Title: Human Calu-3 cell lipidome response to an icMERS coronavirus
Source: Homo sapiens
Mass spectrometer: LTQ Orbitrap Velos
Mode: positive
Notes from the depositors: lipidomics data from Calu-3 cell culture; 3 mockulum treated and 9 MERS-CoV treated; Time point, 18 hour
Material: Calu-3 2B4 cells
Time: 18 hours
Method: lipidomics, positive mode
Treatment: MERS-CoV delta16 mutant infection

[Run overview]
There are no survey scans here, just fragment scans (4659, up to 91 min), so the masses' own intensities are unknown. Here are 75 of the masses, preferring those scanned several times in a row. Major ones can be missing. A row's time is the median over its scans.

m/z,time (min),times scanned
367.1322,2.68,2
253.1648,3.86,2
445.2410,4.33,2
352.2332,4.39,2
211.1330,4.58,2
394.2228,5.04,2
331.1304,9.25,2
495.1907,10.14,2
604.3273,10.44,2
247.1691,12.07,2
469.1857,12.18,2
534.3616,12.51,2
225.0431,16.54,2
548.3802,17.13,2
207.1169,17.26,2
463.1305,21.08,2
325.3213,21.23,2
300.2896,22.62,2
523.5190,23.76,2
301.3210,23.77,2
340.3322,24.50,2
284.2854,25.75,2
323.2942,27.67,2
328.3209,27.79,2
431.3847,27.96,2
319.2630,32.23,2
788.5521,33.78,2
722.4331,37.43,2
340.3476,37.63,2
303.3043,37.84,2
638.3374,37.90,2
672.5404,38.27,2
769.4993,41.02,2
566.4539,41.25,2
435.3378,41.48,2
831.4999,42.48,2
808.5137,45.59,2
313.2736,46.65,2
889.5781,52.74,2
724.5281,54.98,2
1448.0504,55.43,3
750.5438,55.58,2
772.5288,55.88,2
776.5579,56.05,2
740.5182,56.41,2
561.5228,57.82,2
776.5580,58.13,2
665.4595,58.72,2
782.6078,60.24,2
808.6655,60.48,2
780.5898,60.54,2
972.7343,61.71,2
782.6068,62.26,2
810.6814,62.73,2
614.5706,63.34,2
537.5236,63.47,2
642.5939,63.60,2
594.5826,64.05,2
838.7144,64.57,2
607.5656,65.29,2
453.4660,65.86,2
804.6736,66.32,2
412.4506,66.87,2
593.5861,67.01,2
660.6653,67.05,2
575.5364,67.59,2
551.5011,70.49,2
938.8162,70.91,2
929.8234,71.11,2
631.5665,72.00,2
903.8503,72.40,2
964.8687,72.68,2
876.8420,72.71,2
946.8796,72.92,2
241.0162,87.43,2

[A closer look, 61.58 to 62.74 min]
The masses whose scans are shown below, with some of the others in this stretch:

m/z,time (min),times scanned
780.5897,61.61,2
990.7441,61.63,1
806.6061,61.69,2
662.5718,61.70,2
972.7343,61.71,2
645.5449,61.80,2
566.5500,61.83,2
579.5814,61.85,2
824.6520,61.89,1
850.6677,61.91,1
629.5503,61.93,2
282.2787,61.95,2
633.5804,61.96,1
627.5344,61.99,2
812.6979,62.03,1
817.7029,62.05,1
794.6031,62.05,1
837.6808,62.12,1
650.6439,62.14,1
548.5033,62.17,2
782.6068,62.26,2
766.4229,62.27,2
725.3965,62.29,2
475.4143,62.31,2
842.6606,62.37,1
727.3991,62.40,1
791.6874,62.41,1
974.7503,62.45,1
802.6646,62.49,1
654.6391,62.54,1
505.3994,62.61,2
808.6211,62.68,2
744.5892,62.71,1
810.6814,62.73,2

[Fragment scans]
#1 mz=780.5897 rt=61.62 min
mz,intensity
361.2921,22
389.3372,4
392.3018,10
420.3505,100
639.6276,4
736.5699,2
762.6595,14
Composition C45H83NO7P+; not identified further. This scan alone may not settle the call. Estimated probability 0.94.

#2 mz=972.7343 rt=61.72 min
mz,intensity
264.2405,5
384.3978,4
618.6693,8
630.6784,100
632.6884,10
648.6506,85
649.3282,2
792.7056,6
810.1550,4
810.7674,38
Composition C54H102NO13+; not identified further. This scan alone may not settle the call.

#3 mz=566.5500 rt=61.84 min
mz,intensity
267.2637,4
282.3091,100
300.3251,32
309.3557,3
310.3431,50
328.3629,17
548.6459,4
Best ion formula, uncertain: C36H72NO3+. This scan alone may not settle the call. Some main peaks are unassigned, so the spectrum may be mixed.

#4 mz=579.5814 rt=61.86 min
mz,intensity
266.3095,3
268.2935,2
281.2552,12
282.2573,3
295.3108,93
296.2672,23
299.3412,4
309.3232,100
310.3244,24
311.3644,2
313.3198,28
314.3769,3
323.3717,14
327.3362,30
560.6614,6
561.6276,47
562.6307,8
Composition C37H75N2O2+; not identified further. This scan alone may not settle the call.

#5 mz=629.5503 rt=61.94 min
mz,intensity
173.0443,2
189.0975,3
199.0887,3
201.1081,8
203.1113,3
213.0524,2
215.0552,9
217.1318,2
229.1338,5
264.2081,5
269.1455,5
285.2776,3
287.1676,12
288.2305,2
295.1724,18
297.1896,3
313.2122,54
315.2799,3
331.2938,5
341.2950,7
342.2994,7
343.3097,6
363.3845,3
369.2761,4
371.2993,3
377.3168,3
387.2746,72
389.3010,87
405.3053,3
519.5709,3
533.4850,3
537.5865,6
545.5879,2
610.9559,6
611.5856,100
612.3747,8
Composition C41H73O4+; not identified further. This scan alone may not settle the call. Some main peaks are unassigned, so the spectrum may be mixed.

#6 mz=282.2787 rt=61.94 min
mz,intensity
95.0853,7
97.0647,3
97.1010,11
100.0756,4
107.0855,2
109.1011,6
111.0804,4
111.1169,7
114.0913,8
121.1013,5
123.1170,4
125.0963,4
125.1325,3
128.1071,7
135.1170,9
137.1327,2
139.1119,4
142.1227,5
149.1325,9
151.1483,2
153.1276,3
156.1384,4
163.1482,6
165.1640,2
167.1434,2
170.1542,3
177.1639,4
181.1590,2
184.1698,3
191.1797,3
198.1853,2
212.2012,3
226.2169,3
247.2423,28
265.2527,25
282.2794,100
Tentatively the lipid FA 18:1 amide (C18H35NO, [M+H]+). Estimated probability 0.61.
Assigned peaks: 282.2794 = C18H36NO+ precursor; 265.2527 = C18H33O+ (NH3 lost); 247.2423 = C18H31+ (H2O + NH3 lost); 226.2169 = C14H28NO+ (C4H8 lost); 212.2012 = C13H26NO+ (C5H10 lost); 198.1853 = C12H24NO+ (C6H12 lost); 184.1698 = C11H22NO+ (C7H14 lost); 181.1590 = C12H21O+; 170.1542 = C10H20NO+; 167.1434 = C11H19O+; 165.1640 = C12H21+; 156.1384 = C9H18NO+; 153.1276 = C10H17O+; 151.1483 = C11H19+; 149.1325 = C11H17+; 142.1227 = C8H16NO+; 139.1119 = C9H15O+; 137.1327 = C10H17+; 135.1170 = C10H15+; 128.1071 = C7H14NO+; 125.1325 = C9H17+; 125.0963 = C8H13O+; 123.1170 = C9H15+; 121.1013 = C9H13+; 114.0913 = C6H12NO+; 111.1169 = C8H15+; 111.0804 = C7H11O+; 109.1011 = C8H13+; 107.0855 = C8H11+; 100.0756 = C5H10NO+; 97.1010 = C7H13+; 97.0647 = C6H9O+; 95.0853 = C7H11+

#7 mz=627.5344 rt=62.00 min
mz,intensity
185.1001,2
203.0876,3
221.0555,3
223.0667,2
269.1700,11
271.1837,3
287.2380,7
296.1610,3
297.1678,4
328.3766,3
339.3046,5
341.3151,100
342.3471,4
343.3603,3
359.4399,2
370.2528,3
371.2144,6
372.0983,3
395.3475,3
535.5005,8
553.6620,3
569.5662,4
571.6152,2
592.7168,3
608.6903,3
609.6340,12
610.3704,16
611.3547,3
Composition C41H71O4+; not identified further. This scan alone may not settle the call. Some main peaks are unassigned, so the spectrum may be mixed.

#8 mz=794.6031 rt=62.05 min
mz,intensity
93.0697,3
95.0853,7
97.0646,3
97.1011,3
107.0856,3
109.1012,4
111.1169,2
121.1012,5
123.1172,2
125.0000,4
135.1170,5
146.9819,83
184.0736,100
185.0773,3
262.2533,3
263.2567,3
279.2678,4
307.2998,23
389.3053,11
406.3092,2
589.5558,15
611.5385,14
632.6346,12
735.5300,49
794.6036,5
Composition C44H86NNaO7P+; not identified further. Estimated probability 0.96. Likely class: Glycerophospholipids.
Assigned peaks: 794.6036 = C44H86NNaO7P+ precursor; 735.5300 = C41H77NaO7P+ (C3H9N lost); 389.3053 = C25H41O3+; 307.2998 = C21H39O+; 146.9819 = C2H5NaO4P+; 135.1170 = C10H15+; 121.1012 = C9H13+; 109.1012 = C8H13+; 95.0853 = C7H11+

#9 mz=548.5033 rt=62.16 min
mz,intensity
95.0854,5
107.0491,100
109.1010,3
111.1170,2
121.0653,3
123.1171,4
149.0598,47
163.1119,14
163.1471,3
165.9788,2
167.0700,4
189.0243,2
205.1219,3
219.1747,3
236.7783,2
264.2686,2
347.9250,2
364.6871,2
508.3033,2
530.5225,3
Likely Irganox 1076, CCCCCCCCCCCCCCCCCCOC(=O)CCc1cc(C(C)(C)C)c(O)c(C(C)(C)C)c1 or a close isomer (C35H62O3, [M+NH4]+). Estimated probability 0.79.
Assigned peaks: 167.0700 = C9H11O3+; 163.1119 = C11H15O+; 149.0598 = C9H9O2+; 123.1171 = C9H15+; 107.0491 = C7H7O+; 95.0854 = C7H11+

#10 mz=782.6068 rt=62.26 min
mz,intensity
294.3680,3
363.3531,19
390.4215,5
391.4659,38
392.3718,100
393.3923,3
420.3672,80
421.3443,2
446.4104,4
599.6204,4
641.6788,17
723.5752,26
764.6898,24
Composition C45H85NO7P+; not identified further. This scan alone may not settle the call. Some main peaks are unassigned, so the spectrum may be mixed.

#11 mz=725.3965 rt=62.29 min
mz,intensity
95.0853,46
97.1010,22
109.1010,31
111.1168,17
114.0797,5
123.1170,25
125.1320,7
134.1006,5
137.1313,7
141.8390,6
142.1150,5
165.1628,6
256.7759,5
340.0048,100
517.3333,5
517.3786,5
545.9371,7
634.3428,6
Fragments with one fitting formula: 125.1320 C9H17+, 123.1170 C9H15+, 111.1168 C8H15+, 109.1010 C8H13+, 97.1010 C7H13+, 95.0853 C7H11+.

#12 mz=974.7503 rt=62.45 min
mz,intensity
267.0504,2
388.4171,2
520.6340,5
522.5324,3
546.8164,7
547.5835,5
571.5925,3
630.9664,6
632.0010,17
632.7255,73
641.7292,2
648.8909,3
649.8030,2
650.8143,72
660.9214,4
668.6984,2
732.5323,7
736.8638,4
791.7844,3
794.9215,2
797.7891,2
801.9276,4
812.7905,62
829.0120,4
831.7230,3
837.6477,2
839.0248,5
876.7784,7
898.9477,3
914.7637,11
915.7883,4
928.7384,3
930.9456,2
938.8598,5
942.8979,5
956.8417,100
Best ion formula, uncertain: C54H104NO13+. This scan alone may not settle the call. Some main peaks are unassigned, so the spectrum may be mixed.

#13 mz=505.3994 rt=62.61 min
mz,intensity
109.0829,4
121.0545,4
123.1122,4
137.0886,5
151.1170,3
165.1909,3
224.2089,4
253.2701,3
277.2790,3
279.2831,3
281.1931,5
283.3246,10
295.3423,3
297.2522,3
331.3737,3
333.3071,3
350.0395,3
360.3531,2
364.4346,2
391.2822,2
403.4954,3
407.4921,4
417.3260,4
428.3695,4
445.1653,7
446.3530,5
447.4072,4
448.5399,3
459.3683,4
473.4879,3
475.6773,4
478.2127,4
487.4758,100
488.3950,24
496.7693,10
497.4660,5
Best ion formula, uncertain: C30H53N2O4+. This scan alone may not settle the call.

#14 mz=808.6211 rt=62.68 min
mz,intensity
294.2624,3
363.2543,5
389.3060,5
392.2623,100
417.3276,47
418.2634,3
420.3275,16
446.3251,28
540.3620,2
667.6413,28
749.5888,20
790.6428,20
Best ion formula, uncertain: C47H87NO7P+. This scan alone may not settle the call. Estimated probability 0.70.
Assigned peaks: 667.6413 = C46H83O2+; 446.3251 = C27H44NO4+; 420.3275 = C29H42NO+; 389.3060 = C25H41O3+; 363.2543 = C22H35O4+

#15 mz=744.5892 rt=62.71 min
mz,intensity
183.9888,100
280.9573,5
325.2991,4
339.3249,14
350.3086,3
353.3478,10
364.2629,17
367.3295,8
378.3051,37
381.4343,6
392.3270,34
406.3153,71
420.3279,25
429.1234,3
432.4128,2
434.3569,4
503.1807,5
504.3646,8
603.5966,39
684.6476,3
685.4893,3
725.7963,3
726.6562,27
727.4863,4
Best ion formula, uncertain: C42H83NO7P+. This scan alone may not settle the call.

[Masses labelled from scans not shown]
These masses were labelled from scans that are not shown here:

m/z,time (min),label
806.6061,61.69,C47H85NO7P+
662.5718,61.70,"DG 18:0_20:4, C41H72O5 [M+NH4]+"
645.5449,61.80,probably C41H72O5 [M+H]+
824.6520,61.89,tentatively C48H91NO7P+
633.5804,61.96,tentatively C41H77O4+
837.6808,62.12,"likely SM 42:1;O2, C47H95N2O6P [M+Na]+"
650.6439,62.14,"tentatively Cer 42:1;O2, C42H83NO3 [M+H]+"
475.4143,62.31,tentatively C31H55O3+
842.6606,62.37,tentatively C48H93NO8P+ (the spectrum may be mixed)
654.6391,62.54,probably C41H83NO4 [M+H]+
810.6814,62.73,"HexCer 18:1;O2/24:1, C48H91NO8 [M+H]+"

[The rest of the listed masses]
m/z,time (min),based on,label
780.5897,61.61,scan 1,probably C45H83NO7P+
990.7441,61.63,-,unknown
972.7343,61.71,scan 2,probably C54H102NO13+
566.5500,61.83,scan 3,tentatively C36H72NO3+ (the spectrum may be mixed)
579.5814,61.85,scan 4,probably C37H75N2O2+
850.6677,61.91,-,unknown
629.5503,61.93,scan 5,probably C41H73O4+ (the spectrum may be mixed)
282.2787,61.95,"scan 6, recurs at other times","tentatively FA 18:1 amide, C18H35NO [M+H]+, usually a lab contaminant (perhaps background, or a peak's tail)"
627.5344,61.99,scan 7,probably C41H71O4+ (the spectrum may be mixed)
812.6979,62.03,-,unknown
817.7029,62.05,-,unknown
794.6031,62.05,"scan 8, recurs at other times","C44H86NNaO7P+ (perhaps background, or a peak's tail)"
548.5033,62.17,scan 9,"likely Irganox 1076 or an isomer, C35H62O3 [M+NH4]+, usually a lab contaminant"
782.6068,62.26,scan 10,probably C45H85NO7P+ (the spectrum may be mixed)
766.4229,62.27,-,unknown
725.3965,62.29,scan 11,unknown
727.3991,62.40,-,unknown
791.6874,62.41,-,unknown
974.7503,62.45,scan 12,tentatively C54H104NO13+ (the spectrum may be mixed)
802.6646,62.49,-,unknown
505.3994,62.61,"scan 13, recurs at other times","tentatively C30H53N2O4+ (perhaps background, or a peak's tail)"
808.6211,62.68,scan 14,tentatively C47H87NO7P+
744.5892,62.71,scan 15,tentatively C42H83NO7P+